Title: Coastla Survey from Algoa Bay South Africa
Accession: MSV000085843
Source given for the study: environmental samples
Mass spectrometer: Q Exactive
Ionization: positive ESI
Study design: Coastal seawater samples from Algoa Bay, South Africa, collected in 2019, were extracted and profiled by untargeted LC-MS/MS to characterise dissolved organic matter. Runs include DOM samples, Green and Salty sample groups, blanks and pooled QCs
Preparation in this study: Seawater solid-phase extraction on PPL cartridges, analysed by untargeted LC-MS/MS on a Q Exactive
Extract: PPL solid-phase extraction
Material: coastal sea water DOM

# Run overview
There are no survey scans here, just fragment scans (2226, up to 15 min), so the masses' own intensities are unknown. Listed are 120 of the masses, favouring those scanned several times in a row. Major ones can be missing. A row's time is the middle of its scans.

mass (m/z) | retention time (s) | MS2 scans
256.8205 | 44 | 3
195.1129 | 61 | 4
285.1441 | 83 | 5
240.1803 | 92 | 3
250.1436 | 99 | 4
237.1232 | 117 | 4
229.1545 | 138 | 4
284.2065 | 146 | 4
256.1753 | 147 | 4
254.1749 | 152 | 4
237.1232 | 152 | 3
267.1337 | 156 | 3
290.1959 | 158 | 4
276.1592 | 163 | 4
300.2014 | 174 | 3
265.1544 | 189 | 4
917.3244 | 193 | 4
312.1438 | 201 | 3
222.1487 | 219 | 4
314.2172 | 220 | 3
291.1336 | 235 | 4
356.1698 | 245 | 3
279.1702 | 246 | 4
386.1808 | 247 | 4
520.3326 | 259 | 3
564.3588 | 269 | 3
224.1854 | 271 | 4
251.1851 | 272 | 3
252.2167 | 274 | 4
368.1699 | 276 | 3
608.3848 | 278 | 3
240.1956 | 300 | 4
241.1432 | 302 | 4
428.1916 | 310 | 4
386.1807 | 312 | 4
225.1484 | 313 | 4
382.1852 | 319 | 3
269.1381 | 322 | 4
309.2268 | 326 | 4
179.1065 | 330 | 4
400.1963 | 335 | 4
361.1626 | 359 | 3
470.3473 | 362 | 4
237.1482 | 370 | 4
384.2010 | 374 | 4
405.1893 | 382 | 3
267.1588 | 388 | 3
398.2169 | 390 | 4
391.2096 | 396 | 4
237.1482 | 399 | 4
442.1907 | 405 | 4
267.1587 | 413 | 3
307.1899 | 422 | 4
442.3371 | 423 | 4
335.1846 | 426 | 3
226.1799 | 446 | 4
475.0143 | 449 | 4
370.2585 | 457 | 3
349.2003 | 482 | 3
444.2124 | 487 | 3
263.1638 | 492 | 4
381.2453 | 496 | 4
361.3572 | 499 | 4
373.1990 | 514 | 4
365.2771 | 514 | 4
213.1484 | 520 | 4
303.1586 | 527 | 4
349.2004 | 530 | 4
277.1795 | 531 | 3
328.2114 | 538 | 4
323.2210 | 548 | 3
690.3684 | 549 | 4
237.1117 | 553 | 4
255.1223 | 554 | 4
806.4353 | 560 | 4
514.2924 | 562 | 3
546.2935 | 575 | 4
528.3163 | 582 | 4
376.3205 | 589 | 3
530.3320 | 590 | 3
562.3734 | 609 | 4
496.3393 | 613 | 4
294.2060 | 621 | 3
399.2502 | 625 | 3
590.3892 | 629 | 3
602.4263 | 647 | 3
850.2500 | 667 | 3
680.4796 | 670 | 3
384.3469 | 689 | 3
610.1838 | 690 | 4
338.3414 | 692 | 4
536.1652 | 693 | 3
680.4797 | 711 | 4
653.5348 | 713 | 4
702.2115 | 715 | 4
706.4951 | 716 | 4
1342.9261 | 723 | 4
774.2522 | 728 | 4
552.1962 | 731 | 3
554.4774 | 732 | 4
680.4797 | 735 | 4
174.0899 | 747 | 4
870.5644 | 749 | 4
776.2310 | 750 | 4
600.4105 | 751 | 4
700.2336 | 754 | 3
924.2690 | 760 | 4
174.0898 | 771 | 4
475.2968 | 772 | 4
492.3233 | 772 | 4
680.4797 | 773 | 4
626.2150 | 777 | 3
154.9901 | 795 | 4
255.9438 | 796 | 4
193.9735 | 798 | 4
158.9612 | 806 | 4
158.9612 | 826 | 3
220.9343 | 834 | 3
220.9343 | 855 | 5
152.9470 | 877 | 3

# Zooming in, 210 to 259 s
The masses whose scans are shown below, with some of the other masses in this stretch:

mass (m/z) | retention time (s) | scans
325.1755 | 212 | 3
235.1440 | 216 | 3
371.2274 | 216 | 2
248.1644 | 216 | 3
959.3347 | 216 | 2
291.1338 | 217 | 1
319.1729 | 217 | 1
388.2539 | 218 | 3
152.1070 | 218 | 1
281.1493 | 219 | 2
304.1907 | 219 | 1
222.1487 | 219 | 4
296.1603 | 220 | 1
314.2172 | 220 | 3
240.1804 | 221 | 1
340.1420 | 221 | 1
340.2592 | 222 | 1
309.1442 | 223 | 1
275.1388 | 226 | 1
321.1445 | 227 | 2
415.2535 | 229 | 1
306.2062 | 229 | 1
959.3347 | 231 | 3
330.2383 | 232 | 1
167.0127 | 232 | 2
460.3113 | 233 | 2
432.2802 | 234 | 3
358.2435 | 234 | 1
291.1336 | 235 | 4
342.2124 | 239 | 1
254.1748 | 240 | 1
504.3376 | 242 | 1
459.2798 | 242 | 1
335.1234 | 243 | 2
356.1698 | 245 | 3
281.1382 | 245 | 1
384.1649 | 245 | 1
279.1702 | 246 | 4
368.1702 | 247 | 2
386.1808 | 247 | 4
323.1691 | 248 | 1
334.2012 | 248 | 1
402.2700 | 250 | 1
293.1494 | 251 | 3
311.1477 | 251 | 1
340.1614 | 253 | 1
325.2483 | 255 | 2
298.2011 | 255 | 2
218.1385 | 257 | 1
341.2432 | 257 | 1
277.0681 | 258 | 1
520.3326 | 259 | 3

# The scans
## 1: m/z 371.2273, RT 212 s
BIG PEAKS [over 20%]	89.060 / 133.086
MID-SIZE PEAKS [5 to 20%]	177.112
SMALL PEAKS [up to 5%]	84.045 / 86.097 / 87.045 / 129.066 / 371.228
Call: Best structure, with high confidence: Octaethylene glycol, OCCOCCOCCOCCOCCOCCOCCOCCO (C16H34O9, [M+H]+). Class: Organooxygen compounds.
Possible structures for C16H34O9 [M+H]+ (probability): Octaethylene glycol, OCCOCCOCCOCCOCCOCCOCCOCCO, p=0.92 | something else, p=0.08
Annotated peaks: m/z 87.045 C4H7O2+ | m/z 89.060 C4H9O2+ | m/z 133.086 C6H13O3+ | m/z 177.112 C8H17O4+ | m/z 371.228 precursor

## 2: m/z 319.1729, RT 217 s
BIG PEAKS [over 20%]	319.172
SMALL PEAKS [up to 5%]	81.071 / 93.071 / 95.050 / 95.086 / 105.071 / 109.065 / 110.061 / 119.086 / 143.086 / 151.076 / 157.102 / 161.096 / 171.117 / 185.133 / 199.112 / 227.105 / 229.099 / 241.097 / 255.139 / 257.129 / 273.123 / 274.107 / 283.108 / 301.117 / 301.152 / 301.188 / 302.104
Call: Ion formula C13H28NaO7+; adduct and structure open. This ion alone may not settle the call.

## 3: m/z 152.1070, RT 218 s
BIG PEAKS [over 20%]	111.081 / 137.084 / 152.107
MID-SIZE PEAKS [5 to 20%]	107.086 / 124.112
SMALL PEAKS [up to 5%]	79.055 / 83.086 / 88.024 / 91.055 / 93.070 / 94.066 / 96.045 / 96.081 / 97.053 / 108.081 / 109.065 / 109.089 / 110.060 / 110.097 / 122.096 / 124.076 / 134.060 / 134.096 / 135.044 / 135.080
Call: Ion formula C9H14NO+; adduct and structure open.
Annotated peaks: m/z 93.070 C7H9+ (C2H5NO lost) | m/z 107.086 C8H11+ (CH3NO lost) | m/z 109.065 C7H9O+ (C2H5N lost) | m/z 110.060 C6H8NO+ (C3H6 lost) | m/z 110.097 C7H12N+ (C2H2O lost) | m/z 111.081 C7H11O+ (C2H3N lost) | m/z 124.112 C8H14N+ (CO lost) | m/z 134.096 C9H12N+ (H2O lost) | m/z 135.080 C9H11O+ (NH3 lost) | m/z 137.084 C8H11NO+• | m/z 152.107 precursor

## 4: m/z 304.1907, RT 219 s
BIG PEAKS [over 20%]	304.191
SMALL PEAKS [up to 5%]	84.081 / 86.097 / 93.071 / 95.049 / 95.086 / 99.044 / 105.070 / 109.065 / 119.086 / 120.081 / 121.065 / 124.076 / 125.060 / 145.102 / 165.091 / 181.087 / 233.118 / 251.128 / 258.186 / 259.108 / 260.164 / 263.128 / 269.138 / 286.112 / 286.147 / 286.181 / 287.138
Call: Best ion formula, uncertain: C18H26NO3+.
Annotated peaks: m/z 84.081 C5H10N+ | m/z 86.097 C5H12N+ | m/z 93.071 C7H9+ | m/z 95.049 C6H7O+ | m/z 95.086 C7H11+ | m/z 99.044 C5H7O2+ | m/z 105.070 C8H9+ | m/z 109.065 C7H9O+ | m/z 119.086 C9H11+ | m/z 120.081 C8H10N+ | m/z 121.065 C8H9O+ | m/z 124.076 C7H10NO+ | m/z 125.060 C7H9O2+ | m/z 145.102 C11H13+ | m/z 165.091 C10H13O2+ | m/z 181.087 C10H13O3+ | m/z 233.118 C14H17O3+ (C4H9N lost) | m/z 258.186 C17H24NO+ (CH2O2 lost) | m/z 286.181 C18H24NO2+ (H2O lost) | m/z 304.191 precursor

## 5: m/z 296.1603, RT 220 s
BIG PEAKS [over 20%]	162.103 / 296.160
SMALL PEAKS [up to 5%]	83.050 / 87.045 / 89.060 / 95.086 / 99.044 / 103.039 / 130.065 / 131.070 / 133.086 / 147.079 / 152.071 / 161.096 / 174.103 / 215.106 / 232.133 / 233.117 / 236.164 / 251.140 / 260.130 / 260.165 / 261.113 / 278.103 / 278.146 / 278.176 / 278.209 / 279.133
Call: Best ion formula, uncertain: C14H22N3O4+.
Annotated peaks: m/z 83.050 C5H7O+ | m/z 87.045 C4H7O2+ | m/z 103.039 C4H7O3+ | m/z 131.070 C6H11O3+ | m/z 161.096 C11H13O+ | m/z 162.103 C9H12N3+ | m/z 251.140 C13H19N2O3+ (CH3NO lost) | m/z 296.160 precursor

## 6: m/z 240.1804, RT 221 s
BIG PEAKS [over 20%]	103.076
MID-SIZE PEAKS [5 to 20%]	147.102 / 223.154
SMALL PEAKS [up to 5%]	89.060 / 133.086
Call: Best structure, with high confidence: Tetraglyme, COCCOCCOCCOCCOC (C10H22O5, [M+NH4]+). Class: Organooxygen compounds.
Possible structures for C10H22O5 [M+NH4]+ (probability): Tetraglyme, COCCOCCOCCOCCOC, p=0.97 | something else, p=0.03
Annotated peaks: m/z 103.076 C5H11O2+ | m/z 147.102 C7H15O3+ | m/z 223.154 C10H23O5+ (NH3 lost)

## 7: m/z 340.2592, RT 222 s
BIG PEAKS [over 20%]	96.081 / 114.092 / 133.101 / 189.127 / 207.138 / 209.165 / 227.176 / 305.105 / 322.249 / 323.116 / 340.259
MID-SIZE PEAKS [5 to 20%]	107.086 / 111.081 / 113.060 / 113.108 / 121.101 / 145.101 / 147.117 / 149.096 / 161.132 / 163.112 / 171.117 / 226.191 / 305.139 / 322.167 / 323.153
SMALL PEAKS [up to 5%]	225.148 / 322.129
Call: Likely formula C18H33N3O3 ([M+H]+, ion C18H34N3O3+).
Possible structures (probability): O=C1CCCCCNC(=O)CCCCCNC(=O)CCCCCN1 as [M+H]+, p=0.26 | 6-[6-(6-aminohexanoylamino)hexanoylamino]hexanoic acid, NCCCCCC(=O)NCCCCCC(=O)NCCCCCC(=O)O as [M+H-H2O]+, p=0.05 | something else, p=0.69
Annotated peaks: m/z 96.081 C6H10N+ | m/z 107.086 C8H11+ | m/z 111.081 C7H11O+ | m/z 113.060 C6H9O2+ | m/z 113.108 C6H13N2+ | m/z 114.092 C6H12NO+ | m/z 121.101 C9H13+ | m/z 133.101 C10H13+ | m/z 145.101 C11H13+ | m/z 147.117 C11H15+ | m/z 149.096 C10H13O+ | m/z 161.132 C12H17+ | m/z 163.112 C11H15O+ | m/z 171.117 C13H15+ | m/z 207.138 C13H19O2+ | m/z 209.165 C12H21N2O+ | m/z 225.148 C13H21O3+ | m/z 227.176 C12H23N2O2+ | m/z 322.249 C18H32N3O2+ (H2O lost) | m/z 340.259 precursor

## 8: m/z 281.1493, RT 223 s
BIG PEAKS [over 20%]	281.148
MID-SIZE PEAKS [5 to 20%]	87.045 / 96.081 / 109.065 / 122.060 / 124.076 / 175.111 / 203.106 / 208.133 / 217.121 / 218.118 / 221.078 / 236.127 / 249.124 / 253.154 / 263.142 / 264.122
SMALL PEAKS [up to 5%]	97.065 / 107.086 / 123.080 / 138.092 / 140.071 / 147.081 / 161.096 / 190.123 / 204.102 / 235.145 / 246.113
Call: Precursor loses CO to 253.154, CH4O to 249.124, H2O + NH3 to 246.113, CH2O2 to 235.145. By mass alone: 161.096 C11H13O+, 140.071 C7H10NO2+, 138.092 C8H12NO+, 124.076 C7H10NO+, 123.080 C8H11O+, 122.060 C7H8NO+, 109.065 C7H9O+, 107.086 C8H11+, 97.065 C6H9O+, 96.081 C6H10N+, 87.045 C4H7O2+.

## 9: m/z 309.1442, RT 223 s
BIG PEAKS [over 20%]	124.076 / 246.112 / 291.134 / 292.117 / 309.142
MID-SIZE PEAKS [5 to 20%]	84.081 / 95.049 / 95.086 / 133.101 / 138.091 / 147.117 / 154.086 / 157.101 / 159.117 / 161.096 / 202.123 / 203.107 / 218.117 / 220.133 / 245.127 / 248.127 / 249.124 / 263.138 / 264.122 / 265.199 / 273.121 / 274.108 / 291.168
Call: Precursor loses H2O to 291.134, H2O + NH3 to 274.108, C2H4O2 to 249.124. By mass alone: 157.101 C12H13+, 154.086 C8H12NO2+, 147.117 C11H15+, 133.101 C10H13+, 124.076 C7H10NO+, 95.086 C7H11+, 95.049 C6H7O+, 84.081 C5H10N+.

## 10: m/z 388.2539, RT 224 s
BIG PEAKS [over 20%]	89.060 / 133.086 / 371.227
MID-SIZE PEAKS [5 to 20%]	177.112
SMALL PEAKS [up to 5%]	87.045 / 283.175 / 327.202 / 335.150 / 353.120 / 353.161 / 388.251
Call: Elutes with scan 1, and the two masses fit one molecule, C16H34O9, as [M+H]+ there and [M+NH4]+ here. Best structure, with high confidence: Octaethylene glycol, OCCOCCOCCOCCOCCOCCOCCOCCO (C16H34O9, [M+NH4]+).
Possible structures for C16H34O9 [M+NH4]+ (probability): Octaethylene glycol, OCCOCCOCCOCCOCCOCCOCCOCCO, p=0.90 | something else, p=0.10
Annotated peaks: m/z 87.045 C4H7O2+ | m/z 89.060 C4H9O2+ | m/z 133.086 C6H13O3+ | m/z 177.112 C8H17O4+ | m/z 371.227 C16H35O9+ (NH3 lost) | m/z 388.251 precursor

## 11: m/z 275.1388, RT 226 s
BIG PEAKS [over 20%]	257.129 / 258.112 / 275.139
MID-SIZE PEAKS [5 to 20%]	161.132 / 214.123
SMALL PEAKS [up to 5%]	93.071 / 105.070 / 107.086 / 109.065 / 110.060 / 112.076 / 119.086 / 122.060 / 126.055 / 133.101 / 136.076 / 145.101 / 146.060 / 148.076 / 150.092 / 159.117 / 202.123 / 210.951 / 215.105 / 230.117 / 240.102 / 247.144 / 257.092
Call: Ion formula C15H19N2O3+; adduct and structure open.
Annotated peaks: m/z 93.071 C7H9+ | m/z 105.070 C8H9+ | m/z 107.086 C8H11+ | m/z 109.065 C7H9O+ | m/z 110.060 C6H8NO+ | m/z 112.076 C6H10NO+ | m/z 119.086 C9H11+ | m/z 122.060 C7H8NO+ | m/z 126.055 C6H8NO2+ | m/z 133.101 C10H13+ | m/z 136.076 C8H10NO+ | m/z 145.101 C11H13+ | m/z 146.060 C9H8NO+ | m/z 148.076 C9H10NO+ | m/z 150.092 C9H12NO+ | m/z 159.117 C12H15+ | m/z 161.132 C12H17+ | m/z 202.123 C13H16NO+ (C2H3NO2 lost) | m/z 214.123 C14H16NO+ (CH3NO2 lost) | m/z 230.117 C14H16NO2+ (CH3NO lost) | m/z 240.102 C15H14NO2+ (H2O + NH3 lost) | m/z 247.144 C14H19N2O2+ (CO lost) | m/z 257.129 C15H17N2O2+ (H2O lost) | m/z 258.112 C15H16NO3+ (NH3 lost) | m/z 275.139 precursor

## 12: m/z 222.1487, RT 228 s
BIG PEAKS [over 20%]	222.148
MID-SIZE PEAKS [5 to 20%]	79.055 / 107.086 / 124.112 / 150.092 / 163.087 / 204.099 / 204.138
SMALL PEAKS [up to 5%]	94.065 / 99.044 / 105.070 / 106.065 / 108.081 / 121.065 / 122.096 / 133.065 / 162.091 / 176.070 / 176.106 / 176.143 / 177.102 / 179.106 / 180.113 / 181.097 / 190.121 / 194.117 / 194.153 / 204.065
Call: Best ion formula, uncertain: C13H20NO2+.
Annotated peaks: m/z 79.055 C6H7+ | m/z 94.065 C6H8N+ | m/z 99.044 C5H7O2+ | m/z 105.070 C8H9+ | m/z 106.065 C7H8N+ | m/z 107.086 C8H11+ | m/z 108.081 C7H10N+ | m/z 121.065 C8H9O+ | m/z 122.096 C8H12N+ | m/z 124.112 C8H14N+ (C5H6O2 lost) | m/z 133.065 C9H9O+ (C4H11NO lost) | m/z 150.092 C9H12NO+ (C4H8O lost) | m/z 162.091 C10H12NO+ (C3H8O lost) | m/z 176.143 C12H18N+ (CH2O2 lost) | m/z 179.106 C11H15O2+ (C2H5N lost) | m/z 194.117 C11H16NO2+ (C2H4 lost) | m/z 204.138 C13H18NO+ (H2O lost) | m/z 222.148 precursor

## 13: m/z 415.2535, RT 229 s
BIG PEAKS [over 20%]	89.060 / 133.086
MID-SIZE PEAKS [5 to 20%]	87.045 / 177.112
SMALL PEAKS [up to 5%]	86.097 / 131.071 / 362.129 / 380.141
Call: Best structure, with high confidence: Nonaethylene glycol, OCCOCCOCCOCCOCCOCCOCCOCCOCCO (C18H38O10, [M+H]+).
Possible structures for C18H38O10 [M+H]+ (probability): Nonaethylene glycol, OCCOCCOCCOCCOCCOCCOCCOCCOCCO, p=0.92 | something else, p=0.08
Annotated peaks: m/z 87.045 C4H7O2+ | m/z 89.060 C4H9O2+ | m/z 133.086 C6H13O3+ | m/z 177.112 C8H17O4+

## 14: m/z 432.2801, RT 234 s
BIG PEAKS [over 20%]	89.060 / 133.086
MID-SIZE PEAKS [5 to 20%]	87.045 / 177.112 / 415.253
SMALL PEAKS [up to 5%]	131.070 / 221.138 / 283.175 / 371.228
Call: Elutes with scan 13, and the two masses fit one molecule, C18H38O10, as [M+H]+ there and [M+NH4]+ here. Likely Nonaethylene glycol, OCCOCCOCCOCCOCCOCCOCCOCCOCCO (C18H38O10, [M+NH4]+).
Possible structures for C18H38O10 [M+NH4]+ (probability): Nonaethylene glycol, OCCOCCOCCOCCOCCOCCOCCOCCOCCO, p=0.88 | something else, p=0.12
Annotated peaks: m/z 87.045 C4H7O2+ | m/z 89.060 C4H9O2+ | m/z 133.086 C6H13O3+ | m/z 177.112 C8H17O4+ | m/z 415.253 C18H39O10+ (NH3 lost)

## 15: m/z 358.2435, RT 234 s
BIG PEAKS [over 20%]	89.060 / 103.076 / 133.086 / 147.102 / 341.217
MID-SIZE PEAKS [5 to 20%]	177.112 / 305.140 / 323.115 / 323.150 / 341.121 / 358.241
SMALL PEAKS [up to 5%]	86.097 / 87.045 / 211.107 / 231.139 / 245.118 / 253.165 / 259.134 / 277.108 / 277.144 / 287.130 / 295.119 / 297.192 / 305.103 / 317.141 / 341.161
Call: [M+NH4]+ of C15H32O8; a weak lead is COCCOCCOCCOCCOCCOCCOCCO or something close to it.
Possible structures for C15H32O8 [M+NH4]+ (probability): COCCOCCOCCOCCOCCOCCOCCO, p=0.40 | something else, p=0.60
Annotated peaks: m/z 87.045 C4H7O2+ | m/z 89.060 C4H9O2+ | m/z 103.076 C5H11O2+ | m/z 133.086 C6H13O3+ | m/z 147.102 C7H15O3+ | m/z 177.112 C8H17O4+ | m/z 341.217 C15H33O8+ (NH3 lost) | m/z 358.241 precursor

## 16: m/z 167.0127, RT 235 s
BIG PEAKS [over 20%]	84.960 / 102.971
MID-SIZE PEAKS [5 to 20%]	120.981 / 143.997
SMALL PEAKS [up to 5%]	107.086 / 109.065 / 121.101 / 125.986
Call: Likely inorganic or metal-containing ion.

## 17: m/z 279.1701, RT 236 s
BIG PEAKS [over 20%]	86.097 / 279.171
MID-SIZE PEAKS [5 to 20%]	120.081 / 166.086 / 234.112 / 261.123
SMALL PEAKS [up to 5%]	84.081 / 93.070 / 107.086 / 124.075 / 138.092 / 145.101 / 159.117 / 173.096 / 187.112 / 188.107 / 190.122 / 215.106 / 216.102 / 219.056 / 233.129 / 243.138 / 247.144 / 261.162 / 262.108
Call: [M+H]+ of C15H22N2O3; a weak lead is H-Leu-Phe-OH, CC(C)CC(N)C(=O)NC(Cc1ccccc1)C(=O)O or something close to it.
Possible structures for C15H22N2O3 [M+H]+ (probability): H-Leu-Phe-OH, CC(C)CC(N)C(=O)NC(Cc1ccccc1)C(=O)O, p=0.26 | H-Ile-Phe, CCC(C)C(N)C(=O)NC(Cc1ccccc1)C(=O)O, p=0.07 | something else, p=0.67
Annotated peaks: m/z 86.097 C5H12N+ | m/z 120.081 C8H10N+ | m/z 166.086 C9H12NO2+ | m/z 234.112 C13H16NO3+ (C2H7N lost) | m/z 279.171 precursor

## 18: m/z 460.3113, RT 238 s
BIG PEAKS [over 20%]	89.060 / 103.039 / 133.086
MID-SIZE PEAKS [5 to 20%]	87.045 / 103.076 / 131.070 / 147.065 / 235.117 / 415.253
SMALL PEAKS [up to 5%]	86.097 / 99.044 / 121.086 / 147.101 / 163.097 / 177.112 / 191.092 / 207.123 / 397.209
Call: Likely formula C20H42O10 ([M+NH4]+, ion C20H46NO10+).
Possible structures for C20H42O10 [M+NH4]+ (probability): PEG-10EO, CCOCCOCCOCCOCCOCCOCCOCCOCCOCCO, p=0.12 | something else, p=0.88
Annotated peaks: m/z 87.045 C4H7O2+ | m/z 89.060 C4H9O2+ | m/z 103.039 C4H7O3+ | m/z 103.076 C5H11O2+ | m/z 131.070 C6H11O3+ | m/z 133.086 C6H13O3+ | m/z 147.065 C6H11O4+ | m/z 177.112 C8H17O4+ | m/z 235.117 C10H19O6+

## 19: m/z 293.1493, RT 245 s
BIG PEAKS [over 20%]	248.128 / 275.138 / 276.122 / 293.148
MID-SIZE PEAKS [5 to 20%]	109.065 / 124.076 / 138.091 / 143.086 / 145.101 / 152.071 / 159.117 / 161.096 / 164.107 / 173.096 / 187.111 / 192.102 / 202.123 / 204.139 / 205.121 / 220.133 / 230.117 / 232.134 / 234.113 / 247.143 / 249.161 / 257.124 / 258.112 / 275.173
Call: Precursor loses H2O + NH3 to 258.112, CO2 to 249.161, CH3NO to 248.128, C5H7NO3 to 164.107. By mass alone: 164.107 C10H14NO+, 159.117 C12H15+, 152.071 C8H10NO2+, 145.101 C11H13+, 143.086 C11H11+, 124.076 C7H10NO+, 109.065 C7H9O+.

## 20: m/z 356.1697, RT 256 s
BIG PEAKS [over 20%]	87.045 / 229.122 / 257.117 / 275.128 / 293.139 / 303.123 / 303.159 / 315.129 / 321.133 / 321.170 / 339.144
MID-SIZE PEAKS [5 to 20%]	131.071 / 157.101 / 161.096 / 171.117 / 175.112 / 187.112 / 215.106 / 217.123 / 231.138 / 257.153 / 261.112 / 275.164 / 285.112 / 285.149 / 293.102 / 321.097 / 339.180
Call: Likely formula C17H22O7 ([M+NH4]+, ion C17H26NO7+).
Annotated peaks: m/z 87.045 C4H7O2+ | m/z 131.071 C6H11O3+ | m/z 157.101 C12H13+ | m/z 161.096 C11H13O+ | m/z 171.117 C13H15+ | m/z 175.112 C12H15O+ | m/z 187.112 C13H15O+ | m/z 215.106 C14H15O2+ | m/z 217.123 C14H17O2+ | m/z 229.122 C15H17O2+ | m/z 231.138 C15H19O2+ | m/z 261.112 C15H17O4+ | m/z 275.128 C16H19O4+ | m/z 285.112 C17H17O4+ | m/z 293.102 C15H17O6+ | m/z 293.139 C16H21O5+ (CH5NO2 lost) | m/z 303.123 C17H19O5+ (2 H2O + NH3 lost) | m/z 321.133 C17H21O6+ (H2O + NH3 lost) | m/z 339.144 C17H23O7+ (NH3 lost)

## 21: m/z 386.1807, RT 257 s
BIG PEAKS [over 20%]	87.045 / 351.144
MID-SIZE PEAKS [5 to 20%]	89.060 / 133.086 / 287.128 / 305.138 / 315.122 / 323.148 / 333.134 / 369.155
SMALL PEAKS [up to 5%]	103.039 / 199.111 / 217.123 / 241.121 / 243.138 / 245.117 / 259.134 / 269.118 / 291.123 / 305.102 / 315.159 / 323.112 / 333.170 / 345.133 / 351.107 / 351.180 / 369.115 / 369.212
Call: Likely formula C18H24O8 ([M+NH4]+, ion C18H28NO8+).
Annotated peaks: m/z 87.045 C4H7O2+ | m/z 89.060 C4H9O2+ | m/z 133.086 C6H13O3+ | m/z 259.134 C16H19O3+ | m/z 287.128 C17H19O4+ | m/z 305.138 C17H21O5+ | m/z 315.122 C18H19O5+ | m/z 333.134 C18H21O6+ (2 H2O + NH3 lost) | m/z 351.144 C18H23O7+ (H2O + NH3 lost) | m/z 369.155 C18H25O8+ (NH3 lost)

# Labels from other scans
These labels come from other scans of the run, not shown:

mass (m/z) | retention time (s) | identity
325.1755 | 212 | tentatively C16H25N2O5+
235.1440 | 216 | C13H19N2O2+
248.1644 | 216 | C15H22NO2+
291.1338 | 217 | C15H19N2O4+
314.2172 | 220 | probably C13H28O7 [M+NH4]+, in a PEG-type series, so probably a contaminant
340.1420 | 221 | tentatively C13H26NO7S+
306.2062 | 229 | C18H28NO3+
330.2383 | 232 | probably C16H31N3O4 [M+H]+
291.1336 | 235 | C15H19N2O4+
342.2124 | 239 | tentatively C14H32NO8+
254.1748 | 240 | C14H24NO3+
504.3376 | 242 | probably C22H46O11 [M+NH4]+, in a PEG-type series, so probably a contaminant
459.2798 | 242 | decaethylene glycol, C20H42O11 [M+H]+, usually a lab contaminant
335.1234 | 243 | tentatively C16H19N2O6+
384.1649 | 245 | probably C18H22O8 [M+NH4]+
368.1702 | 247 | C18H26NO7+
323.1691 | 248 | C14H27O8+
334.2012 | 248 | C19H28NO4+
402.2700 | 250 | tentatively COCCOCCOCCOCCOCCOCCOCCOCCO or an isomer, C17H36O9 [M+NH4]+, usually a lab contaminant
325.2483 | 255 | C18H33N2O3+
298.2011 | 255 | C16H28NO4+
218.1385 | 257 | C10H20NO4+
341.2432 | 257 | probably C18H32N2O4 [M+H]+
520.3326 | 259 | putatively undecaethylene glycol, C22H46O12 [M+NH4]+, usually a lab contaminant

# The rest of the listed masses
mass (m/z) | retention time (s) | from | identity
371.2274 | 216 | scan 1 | Octaethylene glycol, C16H34O9 [M+H]+, usually a lab contaminant
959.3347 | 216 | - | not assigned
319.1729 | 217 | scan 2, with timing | probably [M+Na]+ of the molecule that gives 314.2172 (C13H28O7), in a PEG-type series, so probably a contaminant
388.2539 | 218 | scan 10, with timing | probably [M+NH4]+ of the molecule that gives 371.2274 (Octaethylene glycol), usually a lab contaminant
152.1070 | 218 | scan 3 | C9H14NO+
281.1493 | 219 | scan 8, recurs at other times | not assigned (perhaps background, or a peak's tail)
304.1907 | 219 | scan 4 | tentatively C18H26NO3+
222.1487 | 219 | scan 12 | tentatively C13H20NO2+
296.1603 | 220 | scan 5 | tentatively C14H22N3O4+
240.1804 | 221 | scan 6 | Tetraglyme, C10H22O5 [M+NH4]+, usually a lab contaminant
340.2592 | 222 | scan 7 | probably C18H33N3O3 [M+H]+
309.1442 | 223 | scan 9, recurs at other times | not assigned (perhaps background, or a peak's tail)
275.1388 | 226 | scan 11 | C15H19N2O3+
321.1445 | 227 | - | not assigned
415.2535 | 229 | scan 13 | Nonaethylene glycol, C18H38O10 [M+H]+, usually a lab contaminant
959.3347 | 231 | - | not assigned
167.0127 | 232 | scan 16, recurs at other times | probably an inorganic or metal-containing ion (perhaps background, or a peak's tail)
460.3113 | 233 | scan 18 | probably C20H42O10 [M+NH4]+, in a PEG-type series, so probably a contaminant
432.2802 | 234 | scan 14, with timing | probably [M+NH4]+ of the molecule that gives 415.2535 (Nonaethylene glycol), usually a lab contaminant
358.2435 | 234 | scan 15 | tentatively COCCOCCOCCOCCOCCOCCOCCO or an isomer, C15H32O8 [M+NH4]+, usually a lab contaminant
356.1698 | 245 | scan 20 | probably C17H22O7 [M+NH4]+
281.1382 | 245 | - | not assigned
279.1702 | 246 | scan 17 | tentatively H-Leu-Phe-OH or an isomer, C15H22N2O3 [M+H]+
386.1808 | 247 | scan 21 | probably C18H24O8 [M+NH4]+
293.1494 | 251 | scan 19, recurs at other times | not assigned (perhaps background, or a peak's tail)
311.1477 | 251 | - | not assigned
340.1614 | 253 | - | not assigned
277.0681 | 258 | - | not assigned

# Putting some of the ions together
- At 216 s, 2 masses probably come from one molecule, Octaethylene glycol (C16H34O9), usually a lab contaminant: 371.2274 [M+H]+ and 388.2539 [M+NH4]+.
- At 220 s, 2 masses probably come from one molecule, C13H28O7, in a PEG-type series, so probably a contaminant: 314.2172 [M+NH4]+ and 319.1729 [M+Na]+.
- At 229 s, 2 masses probably come from one molecule, Nonaethylene glycol (C18H38O10), usually a lab contaminant: 415.2535 [M+H]+ and 432.2802 [M+NH4]+.